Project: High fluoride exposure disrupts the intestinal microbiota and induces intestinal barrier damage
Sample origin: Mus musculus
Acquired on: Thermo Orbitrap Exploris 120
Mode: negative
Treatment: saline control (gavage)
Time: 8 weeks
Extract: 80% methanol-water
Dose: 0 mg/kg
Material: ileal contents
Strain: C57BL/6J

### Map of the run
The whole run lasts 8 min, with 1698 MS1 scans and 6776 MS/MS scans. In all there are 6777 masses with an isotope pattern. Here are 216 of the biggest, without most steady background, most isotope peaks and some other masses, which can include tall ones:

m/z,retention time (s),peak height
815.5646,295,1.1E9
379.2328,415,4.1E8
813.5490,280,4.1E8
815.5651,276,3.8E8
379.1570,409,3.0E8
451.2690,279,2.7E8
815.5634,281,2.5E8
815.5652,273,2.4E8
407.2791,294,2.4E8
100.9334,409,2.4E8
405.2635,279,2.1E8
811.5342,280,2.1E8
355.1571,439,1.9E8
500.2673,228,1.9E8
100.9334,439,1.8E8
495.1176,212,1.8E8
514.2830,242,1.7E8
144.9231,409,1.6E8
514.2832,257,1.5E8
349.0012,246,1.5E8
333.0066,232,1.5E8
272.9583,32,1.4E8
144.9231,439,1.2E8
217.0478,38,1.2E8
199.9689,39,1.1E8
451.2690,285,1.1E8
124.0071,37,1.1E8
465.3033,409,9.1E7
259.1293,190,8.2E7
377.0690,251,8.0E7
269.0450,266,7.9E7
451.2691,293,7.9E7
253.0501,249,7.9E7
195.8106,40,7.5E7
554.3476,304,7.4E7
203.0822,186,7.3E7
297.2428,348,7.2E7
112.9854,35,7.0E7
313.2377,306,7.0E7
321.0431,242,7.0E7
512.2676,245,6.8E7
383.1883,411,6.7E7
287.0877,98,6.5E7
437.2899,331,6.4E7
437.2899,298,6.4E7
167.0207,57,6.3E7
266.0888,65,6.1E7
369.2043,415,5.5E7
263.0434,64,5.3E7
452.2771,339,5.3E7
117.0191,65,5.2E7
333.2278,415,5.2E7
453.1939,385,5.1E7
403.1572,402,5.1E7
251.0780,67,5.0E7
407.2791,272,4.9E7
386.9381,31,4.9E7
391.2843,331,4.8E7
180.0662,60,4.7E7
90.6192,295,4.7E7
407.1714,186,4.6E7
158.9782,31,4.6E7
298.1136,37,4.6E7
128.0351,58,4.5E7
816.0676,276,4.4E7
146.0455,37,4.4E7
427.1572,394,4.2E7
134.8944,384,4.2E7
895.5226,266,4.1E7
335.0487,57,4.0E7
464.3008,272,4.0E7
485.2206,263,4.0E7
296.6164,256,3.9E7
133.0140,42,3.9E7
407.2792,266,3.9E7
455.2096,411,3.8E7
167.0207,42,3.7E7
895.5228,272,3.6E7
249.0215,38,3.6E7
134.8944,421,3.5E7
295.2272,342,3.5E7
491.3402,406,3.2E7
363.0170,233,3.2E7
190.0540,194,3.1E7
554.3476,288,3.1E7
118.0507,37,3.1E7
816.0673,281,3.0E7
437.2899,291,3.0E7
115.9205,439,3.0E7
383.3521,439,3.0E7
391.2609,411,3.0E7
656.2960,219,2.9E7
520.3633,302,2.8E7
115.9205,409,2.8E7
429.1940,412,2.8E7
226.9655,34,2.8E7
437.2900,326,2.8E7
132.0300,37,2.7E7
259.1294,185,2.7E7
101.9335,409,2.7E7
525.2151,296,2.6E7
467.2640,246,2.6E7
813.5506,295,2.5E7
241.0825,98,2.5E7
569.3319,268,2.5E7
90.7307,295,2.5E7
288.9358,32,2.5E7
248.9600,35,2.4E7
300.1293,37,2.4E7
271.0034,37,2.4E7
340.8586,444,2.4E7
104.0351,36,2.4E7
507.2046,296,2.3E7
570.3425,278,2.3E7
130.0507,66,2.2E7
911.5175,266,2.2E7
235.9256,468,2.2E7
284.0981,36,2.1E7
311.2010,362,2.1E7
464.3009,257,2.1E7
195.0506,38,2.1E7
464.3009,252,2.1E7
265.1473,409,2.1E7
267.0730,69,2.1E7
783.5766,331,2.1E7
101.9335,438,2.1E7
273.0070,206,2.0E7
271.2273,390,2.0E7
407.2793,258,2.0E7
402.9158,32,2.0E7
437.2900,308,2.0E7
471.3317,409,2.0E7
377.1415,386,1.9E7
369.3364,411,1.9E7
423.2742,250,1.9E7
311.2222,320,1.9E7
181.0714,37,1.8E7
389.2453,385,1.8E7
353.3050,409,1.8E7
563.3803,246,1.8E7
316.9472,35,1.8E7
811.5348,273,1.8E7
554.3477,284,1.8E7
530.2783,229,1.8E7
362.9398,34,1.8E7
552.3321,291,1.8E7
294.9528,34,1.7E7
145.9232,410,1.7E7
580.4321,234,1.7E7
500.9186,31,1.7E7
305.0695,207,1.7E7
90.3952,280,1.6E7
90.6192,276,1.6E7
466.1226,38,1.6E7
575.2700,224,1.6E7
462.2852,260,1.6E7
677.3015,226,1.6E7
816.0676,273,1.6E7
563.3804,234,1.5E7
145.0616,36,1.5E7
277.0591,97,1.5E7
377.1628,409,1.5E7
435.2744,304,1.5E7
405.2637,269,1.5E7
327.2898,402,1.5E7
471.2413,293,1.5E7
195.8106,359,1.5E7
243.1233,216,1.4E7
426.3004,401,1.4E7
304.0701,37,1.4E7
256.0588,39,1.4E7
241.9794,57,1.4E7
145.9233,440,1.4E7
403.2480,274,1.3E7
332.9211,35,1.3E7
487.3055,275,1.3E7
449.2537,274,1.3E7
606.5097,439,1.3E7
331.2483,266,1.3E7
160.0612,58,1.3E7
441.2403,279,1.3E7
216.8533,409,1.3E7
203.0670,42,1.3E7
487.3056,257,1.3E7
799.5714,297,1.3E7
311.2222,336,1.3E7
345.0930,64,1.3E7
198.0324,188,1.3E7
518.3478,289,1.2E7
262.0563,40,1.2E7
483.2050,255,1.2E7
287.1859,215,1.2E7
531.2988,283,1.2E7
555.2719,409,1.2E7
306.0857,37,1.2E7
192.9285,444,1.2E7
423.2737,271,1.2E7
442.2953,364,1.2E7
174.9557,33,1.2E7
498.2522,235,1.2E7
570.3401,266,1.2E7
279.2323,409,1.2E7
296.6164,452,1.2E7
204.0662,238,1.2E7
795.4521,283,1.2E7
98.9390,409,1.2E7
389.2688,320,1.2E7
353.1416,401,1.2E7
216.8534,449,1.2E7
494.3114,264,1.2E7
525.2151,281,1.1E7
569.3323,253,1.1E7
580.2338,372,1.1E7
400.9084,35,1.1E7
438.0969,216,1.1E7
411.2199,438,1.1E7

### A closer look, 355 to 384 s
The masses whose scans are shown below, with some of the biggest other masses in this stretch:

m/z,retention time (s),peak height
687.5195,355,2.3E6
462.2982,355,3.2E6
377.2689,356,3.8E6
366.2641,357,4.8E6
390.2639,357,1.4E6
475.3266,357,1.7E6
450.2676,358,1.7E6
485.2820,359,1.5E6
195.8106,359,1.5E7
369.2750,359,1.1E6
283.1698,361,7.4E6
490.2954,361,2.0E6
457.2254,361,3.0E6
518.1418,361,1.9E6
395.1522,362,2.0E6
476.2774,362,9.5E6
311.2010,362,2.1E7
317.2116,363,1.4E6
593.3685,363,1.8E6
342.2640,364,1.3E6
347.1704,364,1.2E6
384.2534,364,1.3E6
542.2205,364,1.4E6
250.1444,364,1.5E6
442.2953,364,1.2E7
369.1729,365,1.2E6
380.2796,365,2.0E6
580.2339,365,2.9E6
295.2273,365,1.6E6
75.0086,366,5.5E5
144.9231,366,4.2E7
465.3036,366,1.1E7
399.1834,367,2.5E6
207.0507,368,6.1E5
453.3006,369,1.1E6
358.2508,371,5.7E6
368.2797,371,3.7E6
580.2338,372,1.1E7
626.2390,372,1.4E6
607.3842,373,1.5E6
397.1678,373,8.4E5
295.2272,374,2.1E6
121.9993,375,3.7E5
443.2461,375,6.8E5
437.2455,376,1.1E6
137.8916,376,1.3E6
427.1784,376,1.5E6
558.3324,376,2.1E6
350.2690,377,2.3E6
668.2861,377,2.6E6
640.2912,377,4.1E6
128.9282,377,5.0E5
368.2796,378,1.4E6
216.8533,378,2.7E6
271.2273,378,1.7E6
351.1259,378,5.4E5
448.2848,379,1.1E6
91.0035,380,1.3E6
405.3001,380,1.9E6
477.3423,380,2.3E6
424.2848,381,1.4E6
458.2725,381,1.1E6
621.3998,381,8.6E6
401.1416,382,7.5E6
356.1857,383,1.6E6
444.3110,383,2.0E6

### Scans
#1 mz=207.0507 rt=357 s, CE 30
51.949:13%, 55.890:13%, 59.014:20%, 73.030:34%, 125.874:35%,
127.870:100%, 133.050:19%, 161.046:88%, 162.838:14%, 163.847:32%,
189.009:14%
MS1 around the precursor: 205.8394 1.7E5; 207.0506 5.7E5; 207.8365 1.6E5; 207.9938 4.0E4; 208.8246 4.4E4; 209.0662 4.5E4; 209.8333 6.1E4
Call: Mass differences fit CH2O2 to 161.046, C2H2O3 to 133.050. Ion formula C7H11O7-; adduct and structure open. Much of the strong signal is not assigned to this ion.

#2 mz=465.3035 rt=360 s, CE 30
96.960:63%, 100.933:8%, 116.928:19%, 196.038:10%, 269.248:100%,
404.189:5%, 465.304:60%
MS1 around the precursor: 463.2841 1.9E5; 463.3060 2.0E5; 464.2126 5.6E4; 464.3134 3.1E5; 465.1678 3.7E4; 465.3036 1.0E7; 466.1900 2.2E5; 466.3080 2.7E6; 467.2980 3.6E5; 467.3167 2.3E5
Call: [M-H]- of C27H46O4S; probably cholesterol sulfate, CC(C)CCCC(C)C1CCC2C3CC=C4CC(OS(=O)(=O)O)CCC4(C)C3CCC12C or a near isomer. Estimated probability 0.72. Class: Steroids and steroid derivatives.
Structure candidates for C27H46O4S [M-H]-, most likely first: cholesterol sulfate, CC(C)CCCC(C)C1CCC2C3CC=C4CC(OS(=O)(=O)O)CCC4(C)C3CCC12C, p=34% | CC(CCC(C)(C)C)C1CCC2C3CC=C4CC(OS(=O)(=O)O)CCC4(C)C3CCC12C, p=4% | other, p=62%

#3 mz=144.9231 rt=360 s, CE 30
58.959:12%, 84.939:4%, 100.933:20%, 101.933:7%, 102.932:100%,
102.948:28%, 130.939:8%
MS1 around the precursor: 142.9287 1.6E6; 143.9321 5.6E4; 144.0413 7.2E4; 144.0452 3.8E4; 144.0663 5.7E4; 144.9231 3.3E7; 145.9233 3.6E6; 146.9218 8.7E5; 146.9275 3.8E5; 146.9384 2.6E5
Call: Likely inorganic or metal-containing ion. Estimated probability 0.80.

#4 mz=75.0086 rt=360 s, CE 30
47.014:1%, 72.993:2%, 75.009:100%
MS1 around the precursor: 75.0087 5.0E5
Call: Mass differences fit CO to 47.014. Ion formula C2H3O3-; adduct and structure open. This scan alone may not settle the call.

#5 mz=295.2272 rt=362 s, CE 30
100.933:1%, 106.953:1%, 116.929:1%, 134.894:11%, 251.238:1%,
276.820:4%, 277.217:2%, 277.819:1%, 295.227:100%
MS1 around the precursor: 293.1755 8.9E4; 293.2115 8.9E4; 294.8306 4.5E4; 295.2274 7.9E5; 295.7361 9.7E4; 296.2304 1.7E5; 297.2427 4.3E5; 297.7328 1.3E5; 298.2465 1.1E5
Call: Mass differences fit H2O to 277.217, CO2 to 251.238. Ion formula C18H31O3-; adduct and structure open.

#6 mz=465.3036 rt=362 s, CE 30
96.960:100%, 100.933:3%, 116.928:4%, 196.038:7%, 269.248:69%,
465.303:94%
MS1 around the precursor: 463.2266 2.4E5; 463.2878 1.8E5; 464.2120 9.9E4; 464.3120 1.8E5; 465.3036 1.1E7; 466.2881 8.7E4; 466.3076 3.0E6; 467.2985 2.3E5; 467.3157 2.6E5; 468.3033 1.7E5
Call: Assigned product ions: 269.248 C17H33O2-, 96.960 HO4S-. Tentatively cholesterol sulfate, CC(C)CCCC(C)C1CCC2C3CC=C4CC(OS(=O)(=O)O)CCC4(C)C3CCC12C or a related isomer (C27H46O4S, [M-H]-). Estimated probability 0.69. Class: Steroids and steroid derivatives.
Structure candidates for C27H46O4S [M-H]-, most likely first: cholesterol sulfate, CC(C)CCCC(C)C1CCC2C3CC=C4CC(OS(=O)(=O)O)CCC4(C)C3CCC12C, p=33% | CC(CCC(C)(C)C)C1CCC2C3CC=C4CC(OS(=O)(=O)O)CCC4(C)C3CCC12C, p=4% | other, p=63%

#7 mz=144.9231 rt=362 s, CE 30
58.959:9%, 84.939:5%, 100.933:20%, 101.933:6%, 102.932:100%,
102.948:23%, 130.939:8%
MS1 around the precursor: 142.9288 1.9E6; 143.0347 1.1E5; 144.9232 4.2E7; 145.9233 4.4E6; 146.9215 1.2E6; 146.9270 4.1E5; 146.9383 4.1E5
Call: Likely inorganic or metal-containing ion. Estimated probability 0.80.

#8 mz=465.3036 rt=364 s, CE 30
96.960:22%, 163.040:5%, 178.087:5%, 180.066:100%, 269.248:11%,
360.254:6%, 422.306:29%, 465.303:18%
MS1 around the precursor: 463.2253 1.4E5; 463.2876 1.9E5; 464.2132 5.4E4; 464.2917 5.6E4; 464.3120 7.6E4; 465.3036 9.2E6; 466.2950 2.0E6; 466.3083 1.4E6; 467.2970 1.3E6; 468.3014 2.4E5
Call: Ion formula C27H45O4S-; adduct and structure open. This scan alone may not settle the call. Much of the strong signal is not assigned to this ion.

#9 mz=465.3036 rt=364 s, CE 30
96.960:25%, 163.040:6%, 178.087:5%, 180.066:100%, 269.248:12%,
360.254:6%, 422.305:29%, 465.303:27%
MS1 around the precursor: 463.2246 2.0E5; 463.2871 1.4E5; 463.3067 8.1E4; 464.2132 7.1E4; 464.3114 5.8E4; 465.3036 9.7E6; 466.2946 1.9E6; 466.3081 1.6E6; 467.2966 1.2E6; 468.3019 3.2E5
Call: Ion formula C27H45O4S-; adduct and structure open. This scan alone may not settle the call. Much of the strong signal is not assigned to this ion.

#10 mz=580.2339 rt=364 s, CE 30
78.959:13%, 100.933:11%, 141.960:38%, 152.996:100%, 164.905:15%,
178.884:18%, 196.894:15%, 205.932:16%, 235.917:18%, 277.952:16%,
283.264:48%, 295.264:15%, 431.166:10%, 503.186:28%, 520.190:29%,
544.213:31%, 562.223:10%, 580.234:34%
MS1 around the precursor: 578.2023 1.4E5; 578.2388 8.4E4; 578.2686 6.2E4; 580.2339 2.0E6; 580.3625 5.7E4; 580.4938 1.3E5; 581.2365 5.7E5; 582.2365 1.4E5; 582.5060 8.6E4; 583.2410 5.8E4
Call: Mass differences fit 2 H2O to 544.213. Tentative formulas, best first: C25H43NO10PS-, score 0.18.

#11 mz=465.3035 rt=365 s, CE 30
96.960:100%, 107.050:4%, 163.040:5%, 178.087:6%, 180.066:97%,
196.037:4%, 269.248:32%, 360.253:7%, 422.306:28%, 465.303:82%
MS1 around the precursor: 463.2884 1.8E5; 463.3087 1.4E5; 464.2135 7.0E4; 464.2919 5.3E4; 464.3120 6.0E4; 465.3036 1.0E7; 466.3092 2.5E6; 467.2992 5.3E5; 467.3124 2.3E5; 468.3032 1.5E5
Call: Fragments: 269.248 C17H33O2-, 163.040 C9H7O3-, 107.050 C7H7O-, 96.960 HO4S-. cholesterol sulfate, CC(C)CCCC(C)C1CCC2C3CC=C4CC(OS(=O)(=O)O)CCC4(C)C3CCC12C or a close isomer (C27H46O4S, [M-H]-). Estimated probability 0.96.
Structure candidates for C27H46O4S [M-H]-, most likely first: cholesterol sulfate, CC(C)CCCC(C)C1CCC2C3CC=C4CC(OS(=O)(=O)O)CCC4(C)C3CCC12C, p=43% | CCC(C)CCC(C)C1CCC2C3CC=C4CC(OS(=O)(=O)O)CCC4(C)C3CCC12C (in silico), p=3% | other, p=54%

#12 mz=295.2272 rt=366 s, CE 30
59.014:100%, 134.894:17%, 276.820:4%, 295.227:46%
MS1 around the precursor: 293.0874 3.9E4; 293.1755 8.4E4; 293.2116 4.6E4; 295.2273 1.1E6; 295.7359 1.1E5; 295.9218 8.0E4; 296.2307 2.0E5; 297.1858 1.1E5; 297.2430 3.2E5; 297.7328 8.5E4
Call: Ion formula C18H31O3-; adduct and structure open. Estimated probability 0.98.

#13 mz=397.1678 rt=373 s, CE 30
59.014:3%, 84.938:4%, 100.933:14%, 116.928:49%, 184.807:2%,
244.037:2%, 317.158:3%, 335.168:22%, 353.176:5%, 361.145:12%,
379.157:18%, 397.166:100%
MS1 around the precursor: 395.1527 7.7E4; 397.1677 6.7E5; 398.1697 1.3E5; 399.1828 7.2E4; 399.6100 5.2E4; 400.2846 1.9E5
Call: Mass differences fit H2O to 379.157.

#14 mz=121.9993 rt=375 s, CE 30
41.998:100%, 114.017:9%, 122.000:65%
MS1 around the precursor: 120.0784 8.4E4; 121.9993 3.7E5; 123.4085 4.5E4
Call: Tentative composition C4N3O2-. This scan alone may not settle the call.

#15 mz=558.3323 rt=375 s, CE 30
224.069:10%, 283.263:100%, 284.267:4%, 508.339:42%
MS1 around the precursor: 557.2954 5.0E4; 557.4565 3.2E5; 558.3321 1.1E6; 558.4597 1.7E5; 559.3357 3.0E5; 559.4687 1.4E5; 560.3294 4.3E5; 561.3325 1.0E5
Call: Probably LPC 18:0, C26H54NO7P, as [M+Cl]-. Estimated probability 0.86.

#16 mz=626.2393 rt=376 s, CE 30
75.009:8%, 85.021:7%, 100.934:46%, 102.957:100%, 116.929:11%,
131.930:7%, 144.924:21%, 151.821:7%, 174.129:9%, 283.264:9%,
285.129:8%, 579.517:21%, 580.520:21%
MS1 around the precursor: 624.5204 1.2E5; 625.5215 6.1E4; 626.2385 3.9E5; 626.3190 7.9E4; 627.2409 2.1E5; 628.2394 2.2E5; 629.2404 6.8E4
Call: Unknown.

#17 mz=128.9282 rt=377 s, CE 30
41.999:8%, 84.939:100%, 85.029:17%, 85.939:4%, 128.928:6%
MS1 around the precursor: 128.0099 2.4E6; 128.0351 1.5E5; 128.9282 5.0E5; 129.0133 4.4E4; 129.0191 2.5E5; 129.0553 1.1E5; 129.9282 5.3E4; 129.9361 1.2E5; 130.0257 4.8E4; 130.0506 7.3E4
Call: Likely inorganic or metal-containing ion. Estimated probability 0.80.

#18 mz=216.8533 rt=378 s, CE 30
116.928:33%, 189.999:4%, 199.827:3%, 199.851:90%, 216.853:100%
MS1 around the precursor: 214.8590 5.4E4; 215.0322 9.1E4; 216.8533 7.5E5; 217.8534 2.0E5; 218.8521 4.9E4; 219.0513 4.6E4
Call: Likely inorganic or metal-containing ion. Estimated probability 0.80.

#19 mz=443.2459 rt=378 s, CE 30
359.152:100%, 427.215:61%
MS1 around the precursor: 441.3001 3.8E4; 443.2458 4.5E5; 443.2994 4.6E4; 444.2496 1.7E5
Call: Tentative formulas, best first: C25H36N2O3P-, score 0.27.

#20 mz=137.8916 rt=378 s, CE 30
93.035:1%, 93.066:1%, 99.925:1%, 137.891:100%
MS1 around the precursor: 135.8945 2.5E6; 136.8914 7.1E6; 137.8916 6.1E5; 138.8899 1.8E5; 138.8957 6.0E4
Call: Likely inorganic or metal-containing ion. This scan alone may not settle the call. Estimated probability 0.78.

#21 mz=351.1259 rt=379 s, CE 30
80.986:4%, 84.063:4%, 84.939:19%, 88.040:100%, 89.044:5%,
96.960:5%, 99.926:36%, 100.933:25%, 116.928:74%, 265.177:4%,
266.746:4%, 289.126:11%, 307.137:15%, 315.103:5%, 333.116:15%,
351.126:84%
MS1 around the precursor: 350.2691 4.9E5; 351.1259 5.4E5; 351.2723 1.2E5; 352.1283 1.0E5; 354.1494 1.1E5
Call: Mass differences fit H2O to 333.116, CO2 to 307.137.

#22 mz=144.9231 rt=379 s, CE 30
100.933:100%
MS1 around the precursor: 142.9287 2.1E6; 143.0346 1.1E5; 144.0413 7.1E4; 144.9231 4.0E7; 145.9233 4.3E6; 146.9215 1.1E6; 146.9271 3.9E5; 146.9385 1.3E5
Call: Likely inorganic or metal-containing ion. This scan alone may not settle the call. Estimated probability 0.78.

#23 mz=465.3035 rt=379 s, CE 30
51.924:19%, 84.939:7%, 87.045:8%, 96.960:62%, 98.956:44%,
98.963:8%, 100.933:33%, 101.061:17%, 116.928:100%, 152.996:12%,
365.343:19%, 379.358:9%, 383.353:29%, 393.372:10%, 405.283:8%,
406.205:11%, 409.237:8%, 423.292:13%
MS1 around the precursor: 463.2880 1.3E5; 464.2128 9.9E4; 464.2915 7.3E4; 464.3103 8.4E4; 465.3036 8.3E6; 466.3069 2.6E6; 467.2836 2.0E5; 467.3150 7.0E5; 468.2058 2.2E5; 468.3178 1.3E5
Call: Assigned product ions: 365.343 C24H45O2-, 101.061 C5H9O2-, 96.960 HO4S-. Tentative composition C27H45O4S-. Much of the strong signal is not assigned to this ion.

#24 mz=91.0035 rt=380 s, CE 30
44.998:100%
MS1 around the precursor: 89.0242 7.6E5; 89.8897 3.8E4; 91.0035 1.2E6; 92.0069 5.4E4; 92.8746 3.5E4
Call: Mass differences fit CH2O2 to 44.998. Ion formula C2H3O4-; adduct and structure open. This scan alone may not settle the call. Estimated probability 0.92.

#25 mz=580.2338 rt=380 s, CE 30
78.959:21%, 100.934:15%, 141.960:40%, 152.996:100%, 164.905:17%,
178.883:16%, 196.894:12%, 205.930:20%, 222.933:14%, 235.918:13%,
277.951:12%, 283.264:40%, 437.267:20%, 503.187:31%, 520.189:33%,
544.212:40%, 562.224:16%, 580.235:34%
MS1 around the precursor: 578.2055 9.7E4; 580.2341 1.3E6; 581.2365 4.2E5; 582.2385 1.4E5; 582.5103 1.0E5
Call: Mass differences fit H2O to 562.224, 2 H2O to 544.212. Tentative formulas, best first: C25H43NO10PS-, score 0.13.

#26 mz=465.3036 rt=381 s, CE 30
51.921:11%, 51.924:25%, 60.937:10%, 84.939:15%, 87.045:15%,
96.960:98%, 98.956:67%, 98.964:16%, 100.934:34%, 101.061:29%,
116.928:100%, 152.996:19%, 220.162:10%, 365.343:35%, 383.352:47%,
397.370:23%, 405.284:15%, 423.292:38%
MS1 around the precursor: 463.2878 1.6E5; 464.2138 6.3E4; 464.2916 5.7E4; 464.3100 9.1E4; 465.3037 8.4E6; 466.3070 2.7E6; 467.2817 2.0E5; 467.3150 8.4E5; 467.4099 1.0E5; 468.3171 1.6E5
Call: Ion formula C27H45O4S-; adduct and structure open. This scan alone may not settle the call. Much of the strong signal is not assigned to this ion.

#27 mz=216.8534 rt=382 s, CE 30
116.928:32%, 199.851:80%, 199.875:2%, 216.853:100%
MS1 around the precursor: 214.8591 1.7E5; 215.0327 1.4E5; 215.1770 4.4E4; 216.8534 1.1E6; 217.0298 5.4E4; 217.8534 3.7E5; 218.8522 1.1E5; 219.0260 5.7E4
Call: Likely inorganic or metal-containing ion. Estimated probability 0.80.

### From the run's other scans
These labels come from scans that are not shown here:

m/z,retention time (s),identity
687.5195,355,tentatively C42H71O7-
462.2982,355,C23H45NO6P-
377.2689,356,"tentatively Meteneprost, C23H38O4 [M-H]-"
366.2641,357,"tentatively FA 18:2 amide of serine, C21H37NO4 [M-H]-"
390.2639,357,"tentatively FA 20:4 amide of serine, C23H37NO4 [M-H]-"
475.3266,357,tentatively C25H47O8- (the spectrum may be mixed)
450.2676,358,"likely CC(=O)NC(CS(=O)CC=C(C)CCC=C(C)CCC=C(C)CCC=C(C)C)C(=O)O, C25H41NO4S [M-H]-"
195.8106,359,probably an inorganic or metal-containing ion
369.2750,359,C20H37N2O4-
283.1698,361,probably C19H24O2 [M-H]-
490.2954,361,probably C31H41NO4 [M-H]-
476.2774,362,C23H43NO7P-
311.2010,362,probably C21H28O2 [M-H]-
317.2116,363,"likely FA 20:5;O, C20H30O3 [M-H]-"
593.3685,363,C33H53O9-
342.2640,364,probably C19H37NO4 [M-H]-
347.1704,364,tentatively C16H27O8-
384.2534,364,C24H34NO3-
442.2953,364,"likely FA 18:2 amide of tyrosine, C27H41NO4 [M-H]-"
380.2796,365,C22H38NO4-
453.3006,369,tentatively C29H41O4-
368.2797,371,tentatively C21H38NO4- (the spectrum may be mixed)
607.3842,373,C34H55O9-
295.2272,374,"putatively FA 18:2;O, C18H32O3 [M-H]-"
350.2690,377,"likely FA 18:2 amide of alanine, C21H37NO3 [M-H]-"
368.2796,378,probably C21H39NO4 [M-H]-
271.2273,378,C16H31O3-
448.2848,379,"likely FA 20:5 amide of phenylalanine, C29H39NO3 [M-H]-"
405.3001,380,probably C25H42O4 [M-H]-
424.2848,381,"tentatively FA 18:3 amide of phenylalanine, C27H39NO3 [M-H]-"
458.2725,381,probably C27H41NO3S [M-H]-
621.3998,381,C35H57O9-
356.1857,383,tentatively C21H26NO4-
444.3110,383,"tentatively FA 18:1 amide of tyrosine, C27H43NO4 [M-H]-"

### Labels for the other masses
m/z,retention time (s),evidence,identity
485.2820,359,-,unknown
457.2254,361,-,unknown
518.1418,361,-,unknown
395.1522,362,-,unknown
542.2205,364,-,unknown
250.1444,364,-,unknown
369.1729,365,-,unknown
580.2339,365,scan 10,unknown
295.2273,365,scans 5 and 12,probably C18H31O3-
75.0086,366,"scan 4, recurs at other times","probably C2H3O3- (perhaps background, or a peak's tail)"
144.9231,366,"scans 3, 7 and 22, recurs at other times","probably an inorganic or metal-containing ion (perhaps background, or a peak's tail)"
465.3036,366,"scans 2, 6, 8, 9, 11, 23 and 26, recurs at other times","likely cholesterol sulfate or an isomer, C27H46O4S [M-H]- (perhaps background, or a peak's tail)"
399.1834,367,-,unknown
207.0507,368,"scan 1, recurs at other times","probably C7H11O7- (the spectrum may be mixed) (perhaps background, or a peak's tail)"
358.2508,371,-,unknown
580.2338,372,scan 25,unknown
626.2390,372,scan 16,unknown
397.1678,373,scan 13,unknown
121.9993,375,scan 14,tentatively C4N3O2-
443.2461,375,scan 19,unknown
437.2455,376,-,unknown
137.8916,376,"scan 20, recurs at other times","probably an inorganic or metal-containing ion (perhaps background, or a peak's tail)"
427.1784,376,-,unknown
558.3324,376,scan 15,"likely LPC 18:0, C26H54NO7P [M+Cl]-"
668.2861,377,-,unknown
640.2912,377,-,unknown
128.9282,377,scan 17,probably an inorganic or metal-containing ion
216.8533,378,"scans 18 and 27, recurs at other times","probably an inorganic or metal-containing ion (perhaps background, or a peak's tail)"
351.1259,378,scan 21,unknown
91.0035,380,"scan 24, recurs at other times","probably C2H3O4- (perhaps background, or a peak's tail)"
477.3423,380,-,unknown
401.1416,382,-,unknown